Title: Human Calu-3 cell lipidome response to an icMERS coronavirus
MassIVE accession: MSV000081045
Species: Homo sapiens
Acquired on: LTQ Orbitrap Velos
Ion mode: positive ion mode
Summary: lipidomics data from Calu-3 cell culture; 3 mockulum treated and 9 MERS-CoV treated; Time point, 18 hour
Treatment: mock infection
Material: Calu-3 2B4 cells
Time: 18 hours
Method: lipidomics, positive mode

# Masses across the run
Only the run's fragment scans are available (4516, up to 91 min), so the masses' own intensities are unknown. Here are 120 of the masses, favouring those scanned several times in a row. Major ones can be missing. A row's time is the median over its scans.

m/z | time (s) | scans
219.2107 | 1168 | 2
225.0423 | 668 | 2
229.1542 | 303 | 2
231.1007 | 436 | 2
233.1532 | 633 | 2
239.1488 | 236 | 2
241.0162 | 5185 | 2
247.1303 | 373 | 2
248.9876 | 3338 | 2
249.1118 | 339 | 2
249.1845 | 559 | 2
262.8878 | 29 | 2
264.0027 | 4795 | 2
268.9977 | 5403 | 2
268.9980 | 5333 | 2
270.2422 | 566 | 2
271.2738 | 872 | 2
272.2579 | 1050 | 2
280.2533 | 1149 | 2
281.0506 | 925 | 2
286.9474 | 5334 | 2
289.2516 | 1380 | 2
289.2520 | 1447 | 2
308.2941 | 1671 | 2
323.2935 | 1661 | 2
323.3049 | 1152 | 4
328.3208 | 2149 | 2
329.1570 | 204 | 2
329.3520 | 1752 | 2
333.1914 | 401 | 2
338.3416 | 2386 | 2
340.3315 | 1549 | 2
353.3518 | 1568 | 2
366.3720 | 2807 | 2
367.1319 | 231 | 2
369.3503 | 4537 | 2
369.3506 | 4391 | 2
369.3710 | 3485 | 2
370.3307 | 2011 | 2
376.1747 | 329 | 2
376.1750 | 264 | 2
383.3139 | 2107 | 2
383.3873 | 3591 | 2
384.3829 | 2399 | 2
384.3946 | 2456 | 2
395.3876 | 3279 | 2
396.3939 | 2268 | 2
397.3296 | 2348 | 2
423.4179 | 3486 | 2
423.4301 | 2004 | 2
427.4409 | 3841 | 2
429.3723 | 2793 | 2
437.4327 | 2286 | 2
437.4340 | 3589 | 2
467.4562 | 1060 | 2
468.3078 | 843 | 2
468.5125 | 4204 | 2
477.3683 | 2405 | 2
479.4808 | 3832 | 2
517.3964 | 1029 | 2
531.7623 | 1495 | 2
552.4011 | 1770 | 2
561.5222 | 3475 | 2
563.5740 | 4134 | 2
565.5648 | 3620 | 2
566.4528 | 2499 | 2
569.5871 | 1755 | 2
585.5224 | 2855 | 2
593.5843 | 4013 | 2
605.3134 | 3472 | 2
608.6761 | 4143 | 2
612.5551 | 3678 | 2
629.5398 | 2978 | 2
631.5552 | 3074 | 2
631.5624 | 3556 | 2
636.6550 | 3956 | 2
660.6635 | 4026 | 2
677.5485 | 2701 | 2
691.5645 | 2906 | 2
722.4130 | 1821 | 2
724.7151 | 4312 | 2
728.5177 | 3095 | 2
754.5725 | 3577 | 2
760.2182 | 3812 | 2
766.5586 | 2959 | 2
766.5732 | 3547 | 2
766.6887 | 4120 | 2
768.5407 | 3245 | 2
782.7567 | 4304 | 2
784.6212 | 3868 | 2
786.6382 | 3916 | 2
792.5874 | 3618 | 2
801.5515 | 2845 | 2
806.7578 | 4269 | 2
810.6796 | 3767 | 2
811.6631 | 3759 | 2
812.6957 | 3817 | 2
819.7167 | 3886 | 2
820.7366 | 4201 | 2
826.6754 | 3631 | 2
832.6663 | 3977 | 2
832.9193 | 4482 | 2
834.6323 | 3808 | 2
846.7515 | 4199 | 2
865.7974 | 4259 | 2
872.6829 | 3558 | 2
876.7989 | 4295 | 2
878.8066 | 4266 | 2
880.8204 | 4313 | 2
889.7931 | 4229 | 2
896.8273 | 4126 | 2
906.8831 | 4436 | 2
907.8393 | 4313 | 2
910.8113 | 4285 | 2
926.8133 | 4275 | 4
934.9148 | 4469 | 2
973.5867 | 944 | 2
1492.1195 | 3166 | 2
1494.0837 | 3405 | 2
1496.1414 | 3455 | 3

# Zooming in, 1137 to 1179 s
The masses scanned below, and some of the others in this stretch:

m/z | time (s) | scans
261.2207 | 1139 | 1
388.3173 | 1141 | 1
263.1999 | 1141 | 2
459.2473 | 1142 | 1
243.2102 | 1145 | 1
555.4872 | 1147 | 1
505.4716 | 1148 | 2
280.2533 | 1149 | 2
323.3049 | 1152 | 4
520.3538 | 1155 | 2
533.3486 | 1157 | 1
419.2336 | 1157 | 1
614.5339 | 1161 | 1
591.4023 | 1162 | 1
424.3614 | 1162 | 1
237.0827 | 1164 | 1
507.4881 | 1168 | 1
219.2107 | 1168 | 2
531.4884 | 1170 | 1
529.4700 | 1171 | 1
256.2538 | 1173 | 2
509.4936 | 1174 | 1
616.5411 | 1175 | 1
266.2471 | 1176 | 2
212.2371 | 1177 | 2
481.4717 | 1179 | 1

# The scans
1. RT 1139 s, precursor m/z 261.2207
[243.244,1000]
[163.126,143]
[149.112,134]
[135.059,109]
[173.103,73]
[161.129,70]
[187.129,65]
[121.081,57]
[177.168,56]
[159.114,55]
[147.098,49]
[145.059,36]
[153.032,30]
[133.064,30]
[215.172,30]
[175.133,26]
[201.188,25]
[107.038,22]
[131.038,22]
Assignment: The ion is C18H29O+. A better scan would help confirm this. Some main peaks are unassigned, so the spectrum may be mixed.

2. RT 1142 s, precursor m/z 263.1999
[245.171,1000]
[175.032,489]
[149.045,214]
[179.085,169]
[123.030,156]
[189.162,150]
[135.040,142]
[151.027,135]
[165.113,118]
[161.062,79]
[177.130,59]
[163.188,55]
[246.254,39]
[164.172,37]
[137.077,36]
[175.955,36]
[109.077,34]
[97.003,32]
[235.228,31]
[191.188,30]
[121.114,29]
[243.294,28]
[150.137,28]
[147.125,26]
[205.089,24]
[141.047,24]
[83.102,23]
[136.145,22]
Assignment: The ion is C17H27O2+. A better scan would help confirm this. Some main peaks are unassigned, so the spectrum may be mixed.

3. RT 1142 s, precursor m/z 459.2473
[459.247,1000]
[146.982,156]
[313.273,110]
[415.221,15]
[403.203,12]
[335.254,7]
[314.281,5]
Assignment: [M+Na]+ of C21H41O7P; a weak lead is C=COP(=O)(O)OCC(O)COC(=O)CCCCCCCCCCCCCCC or something close to it. Confidence 0.51. Likely class: Glycerophospholipids.
Ranked candidates for C21H41O7P [M+Na]+:
- C=COP(=O)(O)OCC(O)COC(=O)CCCCCCCCCCCCCCC 25%
- CCCCCCCCCCCCCCCC(=O)OCC(O)COP1(=O)OCCO1 (in silico) 10%
- none of these 65%
Peak formulas, by exact mass:
- 459.247 C21H41NaO7P+ (precursor)
- 415.221 C19H37NaO6P+ (C2H4O lost)
- 335.254 C19H36NaO3+
- 313.273 C19H37O3+
- 146.982 C2H5NaO4P+

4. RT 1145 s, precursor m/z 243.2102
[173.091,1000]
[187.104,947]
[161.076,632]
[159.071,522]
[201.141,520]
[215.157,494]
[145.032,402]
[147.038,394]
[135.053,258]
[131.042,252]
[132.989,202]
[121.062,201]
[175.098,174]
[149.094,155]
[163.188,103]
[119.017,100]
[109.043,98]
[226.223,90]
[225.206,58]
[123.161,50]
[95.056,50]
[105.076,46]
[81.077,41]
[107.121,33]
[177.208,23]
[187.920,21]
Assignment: The ion is C18H27+. A better scan would help confirm this. Some main peaks are unassigned, so the spectrum may be mixed.

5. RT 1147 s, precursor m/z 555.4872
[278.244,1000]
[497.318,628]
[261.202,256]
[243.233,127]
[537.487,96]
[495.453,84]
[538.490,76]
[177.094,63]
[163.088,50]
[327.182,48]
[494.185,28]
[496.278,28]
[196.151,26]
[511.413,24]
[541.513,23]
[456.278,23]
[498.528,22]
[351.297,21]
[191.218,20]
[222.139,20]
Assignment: Best ion formula, uncertain: C36H63N2O2+. This ion alone may not settle the call. Some main peaks are unassigned, so the spectrum may be mixed.

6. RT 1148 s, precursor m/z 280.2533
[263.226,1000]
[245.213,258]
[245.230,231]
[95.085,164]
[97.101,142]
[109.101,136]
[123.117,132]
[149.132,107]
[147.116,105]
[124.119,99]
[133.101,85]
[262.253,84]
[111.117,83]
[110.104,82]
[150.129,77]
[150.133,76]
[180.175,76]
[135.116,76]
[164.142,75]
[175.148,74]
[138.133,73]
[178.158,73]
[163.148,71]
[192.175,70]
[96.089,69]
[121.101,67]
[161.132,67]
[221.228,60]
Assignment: Losses from the precursor: NH3 to 263.226. No confident formula. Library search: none.

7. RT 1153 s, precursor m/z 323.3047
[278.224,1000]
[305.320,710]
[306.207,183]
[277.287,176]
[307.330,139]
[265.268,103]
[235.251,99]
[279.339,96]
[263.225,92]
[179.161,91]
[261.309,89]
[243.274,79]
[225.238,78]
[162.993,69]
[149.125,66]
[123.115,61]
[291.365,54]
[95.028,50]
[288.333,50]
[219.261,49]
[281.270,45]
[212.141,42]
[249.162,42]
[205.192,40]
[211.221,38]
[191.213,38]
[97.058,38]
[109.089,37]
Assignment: Best ion formula, uncertain: C20H39N2O+. A better scan would help confirm this.

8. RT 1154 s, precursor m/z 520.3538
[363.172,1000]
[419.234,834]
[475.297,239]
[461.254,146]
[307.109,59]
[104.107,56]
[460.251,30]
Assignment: Tentatively bis(2,4-ditert-butylphenyl) ethyl phosphate, CCOP(=O)(Oc1ccc(C(C)(C)C)cc1C(C)(C)C)Oc1ccc(C(C)(C)C)cc1C(C)(C)C (C30H47O4P, [M+NH4]+). Confidence 0.63.
Ranked candidates for C30H47O4P [M+NH4]+:
- bis(2,4-ditert-butylphenyl) ethyl phosphate, CCOP(=O)(Oc1ccc(C(C)(C)C)cc1C(C)(C)C)Oc1ccc(C(C)(C)C)cc1C(C)(C)C 63%
- none of these 37%
Peak formulas, by exact mass:
- 475.297 C28H44O4P+ (C2H7N lost)
- 419.234 C24H36O4P+
- 363.172 C20H28O4P+
- 307.109 C16H20O4P+

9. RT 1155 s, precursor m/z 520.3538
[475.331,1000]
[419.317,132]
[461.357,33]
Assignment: Tentatively bis(2,4-ditert-butylphenyl) ethyl phosphate, CCOP(=O)(Oc1ccc(C(C)(C)C)cc1C(C)(C)C)Oc1ccc(C(C)(C)C)cc1C(C)(C)C (C30H47O4P, [M+NH4]+). A better scan would help confirm this. Confidence 0.58.
Ranked candidates for C30H47O4P [M+NH4]+:
- bis(2,4-ditert-butylphenyl) ethyl phosphate, CCOP(=O)(Oc1ccc(C(C)(C)C)cc1C(C)(C)C)Oc1ccc(C(C)(C)C)cc1C(C)(C)C 58%
- none of these 42%
Peak formulas, by exact mass:
- 475.331 C29H48O3P+ (CH3NO lost)

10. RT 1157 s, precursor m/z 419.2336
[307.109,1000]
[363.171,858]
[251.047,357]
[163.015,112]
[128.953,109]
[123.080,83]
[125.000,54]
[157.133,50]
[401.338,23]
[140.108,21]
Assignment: Ion C24H36O4P+, likely [M+H]+ of C24H35O4P; structure open. Confidence 0.87.
Ranked candidates for C24H35O4P [M+H]+:
- CC(C)(C)c1ccc(OP(=O)(O)Oc2ccccc2C(C)(C)C)c(C(C)(C)C)c1 8%
- CCCCOP(=O)(Oc1ccc(C(C)(C)C)cc1)Oc1ccc(C(C)(C)C)cc1 (in silico) 3%
- CC(C)(C)c1cc(C(C)(C)C)c(OP(=O)(O)Oc2ccccc2)c(C(C)(C)C)c1 (in silico) 3%
- none of these 86%
Peak formulas, by exact mass:
- 363.171 C20H28O4P+ (C4H8 lost)
- 307.109 C16H20O4P+
- 251.047 C12H12O4P+
- 163.015 C5H8O4P+
- 125.000 C2H6O4P+
- 123.080 C8H11O+

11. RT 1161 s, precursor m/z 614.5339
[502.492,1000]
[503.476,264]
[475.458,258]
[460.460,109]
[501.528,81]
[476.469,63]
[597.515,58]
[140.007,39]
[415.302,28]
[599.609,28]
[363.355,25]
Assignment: Reads as inorganic or metal-containing ion. A better scan would help confirm this. Confidence 0.78.

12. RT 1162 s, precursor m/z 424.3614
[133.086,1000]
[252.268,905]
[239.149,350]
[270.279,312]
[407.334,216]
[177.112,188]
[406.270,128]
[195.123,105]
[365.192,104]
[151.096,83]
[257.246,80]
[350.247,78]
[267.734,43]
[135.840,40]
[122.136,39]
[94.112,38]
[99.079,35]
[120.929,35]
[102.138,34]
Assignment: Losses from the precursor: NH3 to 407.334. Fragments with one fitting formula: 133.086 C6H13O3+. Commonly read as 133.086 (polyethylene glycol unit), though other structures fit. No confident formula. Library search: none.

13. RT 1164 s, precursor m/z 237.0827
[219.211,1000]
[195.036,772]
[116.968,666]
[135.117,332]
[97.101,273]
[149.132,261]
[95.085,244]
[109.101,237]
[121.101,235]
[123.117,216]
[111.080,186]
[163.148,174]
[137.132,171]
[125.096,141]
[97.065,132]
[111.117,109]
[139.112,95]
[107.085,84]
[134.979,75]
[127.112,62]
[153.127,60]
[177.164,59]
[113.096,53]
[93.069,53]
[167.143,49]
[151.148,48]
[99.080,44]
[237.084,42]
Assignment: Losses from the precursor: C3H6 to 195.036. Fragments with one fitting formula: 113.096 C7H13O+, 111.080 C7H11O+, 97.065 C6H9O+. No confident formula. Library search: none.

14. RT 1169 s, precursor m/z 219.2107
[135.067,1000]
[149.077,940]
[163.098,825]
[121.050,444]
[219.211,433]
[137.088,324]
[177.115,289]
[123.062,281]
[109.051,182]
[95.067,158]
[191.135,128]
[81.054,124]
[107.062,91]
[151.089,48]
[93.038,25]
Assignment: The ion is C16H27+. A better scan would help confirm this. Some main peaks are unassigned, so the spectrum may be mixed.

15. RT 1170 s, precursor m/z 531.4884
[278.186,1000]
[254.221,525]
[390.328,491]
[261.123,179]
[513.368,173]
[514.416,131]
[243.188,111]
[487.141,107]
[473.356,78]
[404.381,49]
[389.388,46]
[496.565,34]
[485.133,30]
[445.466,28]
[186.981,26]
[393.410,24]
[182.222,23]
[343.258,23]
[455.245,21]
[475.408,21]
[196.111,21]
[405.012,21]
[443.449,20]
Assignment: Best ion formula, uncertain: C34H63N2O2+. A better scan would help confirm this. Some main peaks are unassigned, so the spectrum may be mixed.

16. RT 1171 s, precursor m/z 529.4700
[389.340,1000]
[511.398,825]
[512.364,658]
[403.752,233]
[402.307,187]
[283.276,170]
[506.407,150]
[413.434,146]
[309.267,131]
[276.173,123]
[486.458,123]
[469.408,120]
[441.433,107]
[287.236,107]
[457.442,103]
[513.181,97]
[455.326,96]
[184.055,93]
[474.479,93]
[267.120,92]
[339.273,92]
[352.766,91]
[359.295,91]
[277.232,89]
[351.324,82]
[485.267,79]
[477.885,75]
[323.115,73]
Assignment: Best ion formula, uncertain: C32H62N2NaO2+. This ion alone may not settle the call.

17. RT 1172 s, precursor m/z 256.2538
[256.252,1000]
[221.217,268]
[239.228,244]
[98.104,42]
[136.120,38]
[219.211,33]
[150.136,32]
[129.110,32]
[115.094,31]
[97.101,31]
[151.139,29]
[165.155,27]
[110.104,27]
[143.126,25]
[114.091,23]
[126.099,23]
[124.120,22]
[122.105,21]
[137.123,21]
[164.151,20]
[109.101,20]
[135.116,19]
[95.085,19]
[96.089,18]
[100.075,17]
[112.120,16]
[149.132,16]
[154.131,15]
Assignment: Losses from the precursor: NH3 to 239.228, H2O + NH3 to 221.217. No confident formula. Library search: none.

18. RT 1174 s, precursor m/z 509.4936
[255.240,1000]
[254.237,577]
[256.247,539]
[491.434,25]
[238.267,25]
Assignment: Best ion formula, uncertain: C32H63N2O2+. What was isolated is the M+2 isotope of that ion.

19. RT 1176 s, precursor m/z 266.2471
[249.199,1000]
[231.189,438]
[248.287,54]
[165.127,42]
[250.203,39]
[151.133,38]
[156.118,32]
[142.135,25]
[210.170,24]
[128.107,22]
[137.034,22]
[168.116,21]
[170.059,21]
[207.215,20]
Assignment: Best ion formula, uncertain: C17H32NO+. Some main peaks are unassigned, so the spectrum may be mixed.

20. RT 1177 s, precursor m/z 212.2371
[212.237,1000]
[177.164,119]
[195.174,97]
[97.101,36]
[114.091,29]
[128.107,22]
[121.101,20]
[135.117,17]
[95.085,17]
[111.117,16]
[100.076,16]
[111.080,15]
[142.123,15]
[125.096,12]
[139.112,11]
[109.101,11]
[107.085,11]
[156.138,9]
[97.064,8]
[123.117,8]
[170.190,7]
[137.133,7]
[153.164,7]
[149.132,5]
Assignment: Fragments with one fitting formula: 170.190 C11H24N+, 153.164 C11H21+, 111.117 C8H15+, 97.101 C7H13+. No confident formula. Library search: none.

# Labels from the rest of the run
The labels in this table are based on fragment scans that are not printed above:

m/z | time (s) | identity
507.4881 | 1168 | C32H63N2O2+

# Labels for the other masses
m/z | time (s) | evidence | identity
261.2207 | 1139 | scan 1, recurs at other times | probably C18H29O+ (the spectrum may be mixed) (perhaps background, or a peak's tail)
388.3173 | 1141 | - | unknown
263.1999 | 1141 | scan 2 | probably C17H27O2+ (the spectrum may be mixed)
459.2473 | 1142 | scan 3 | tentatively C=COP(=O)(O)OCC(O)COC(=O)CCCCCCCCCCCCCCC or an isomer, C21H41O7P [M+Na]+
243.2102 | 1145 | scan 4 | probably C18H27+ (the spectrum may be mixed)
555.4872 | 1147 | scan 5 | tentatively C36H63N2O2+ (the spectrum may be mixed)
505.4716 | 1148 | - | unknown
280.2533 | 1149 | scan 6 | unknown
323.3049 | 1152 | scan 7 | tentatively C20H39N2O+
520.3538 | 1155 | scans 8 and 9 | tentatively bis(2,4-ditert-butylphenyl) ethyl phosphate, C30H47O4P [M+NH4]+, usually a lab contaminant
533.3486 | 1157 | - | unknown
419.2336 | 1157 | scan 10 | probably C24H35O4P [M+H]+
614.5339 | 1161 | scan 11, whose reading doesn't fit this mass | unknown
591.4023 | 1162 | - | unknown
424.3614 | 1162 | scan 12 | unknown
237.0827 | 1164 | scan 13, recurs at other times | unknown (perhaps background, or a peak's tail)
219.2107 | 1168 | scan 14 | probably C16H27+ (the spectrum may be mixed)
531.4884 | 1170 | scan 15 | tentatively C34H63N2O2+ (the spectrum may be mixed)
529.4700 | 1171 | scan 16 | tentatively C32H62N2NaO2+
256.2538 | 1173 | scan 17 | unknown
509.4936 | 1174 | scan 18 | perhaps an isotope peak of C32H63N2O2+
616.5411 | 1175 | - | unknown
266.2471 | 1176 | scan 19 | tentatively C17H32NO+ (the spectrum may be mixed)
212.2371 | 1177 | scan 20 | unknown
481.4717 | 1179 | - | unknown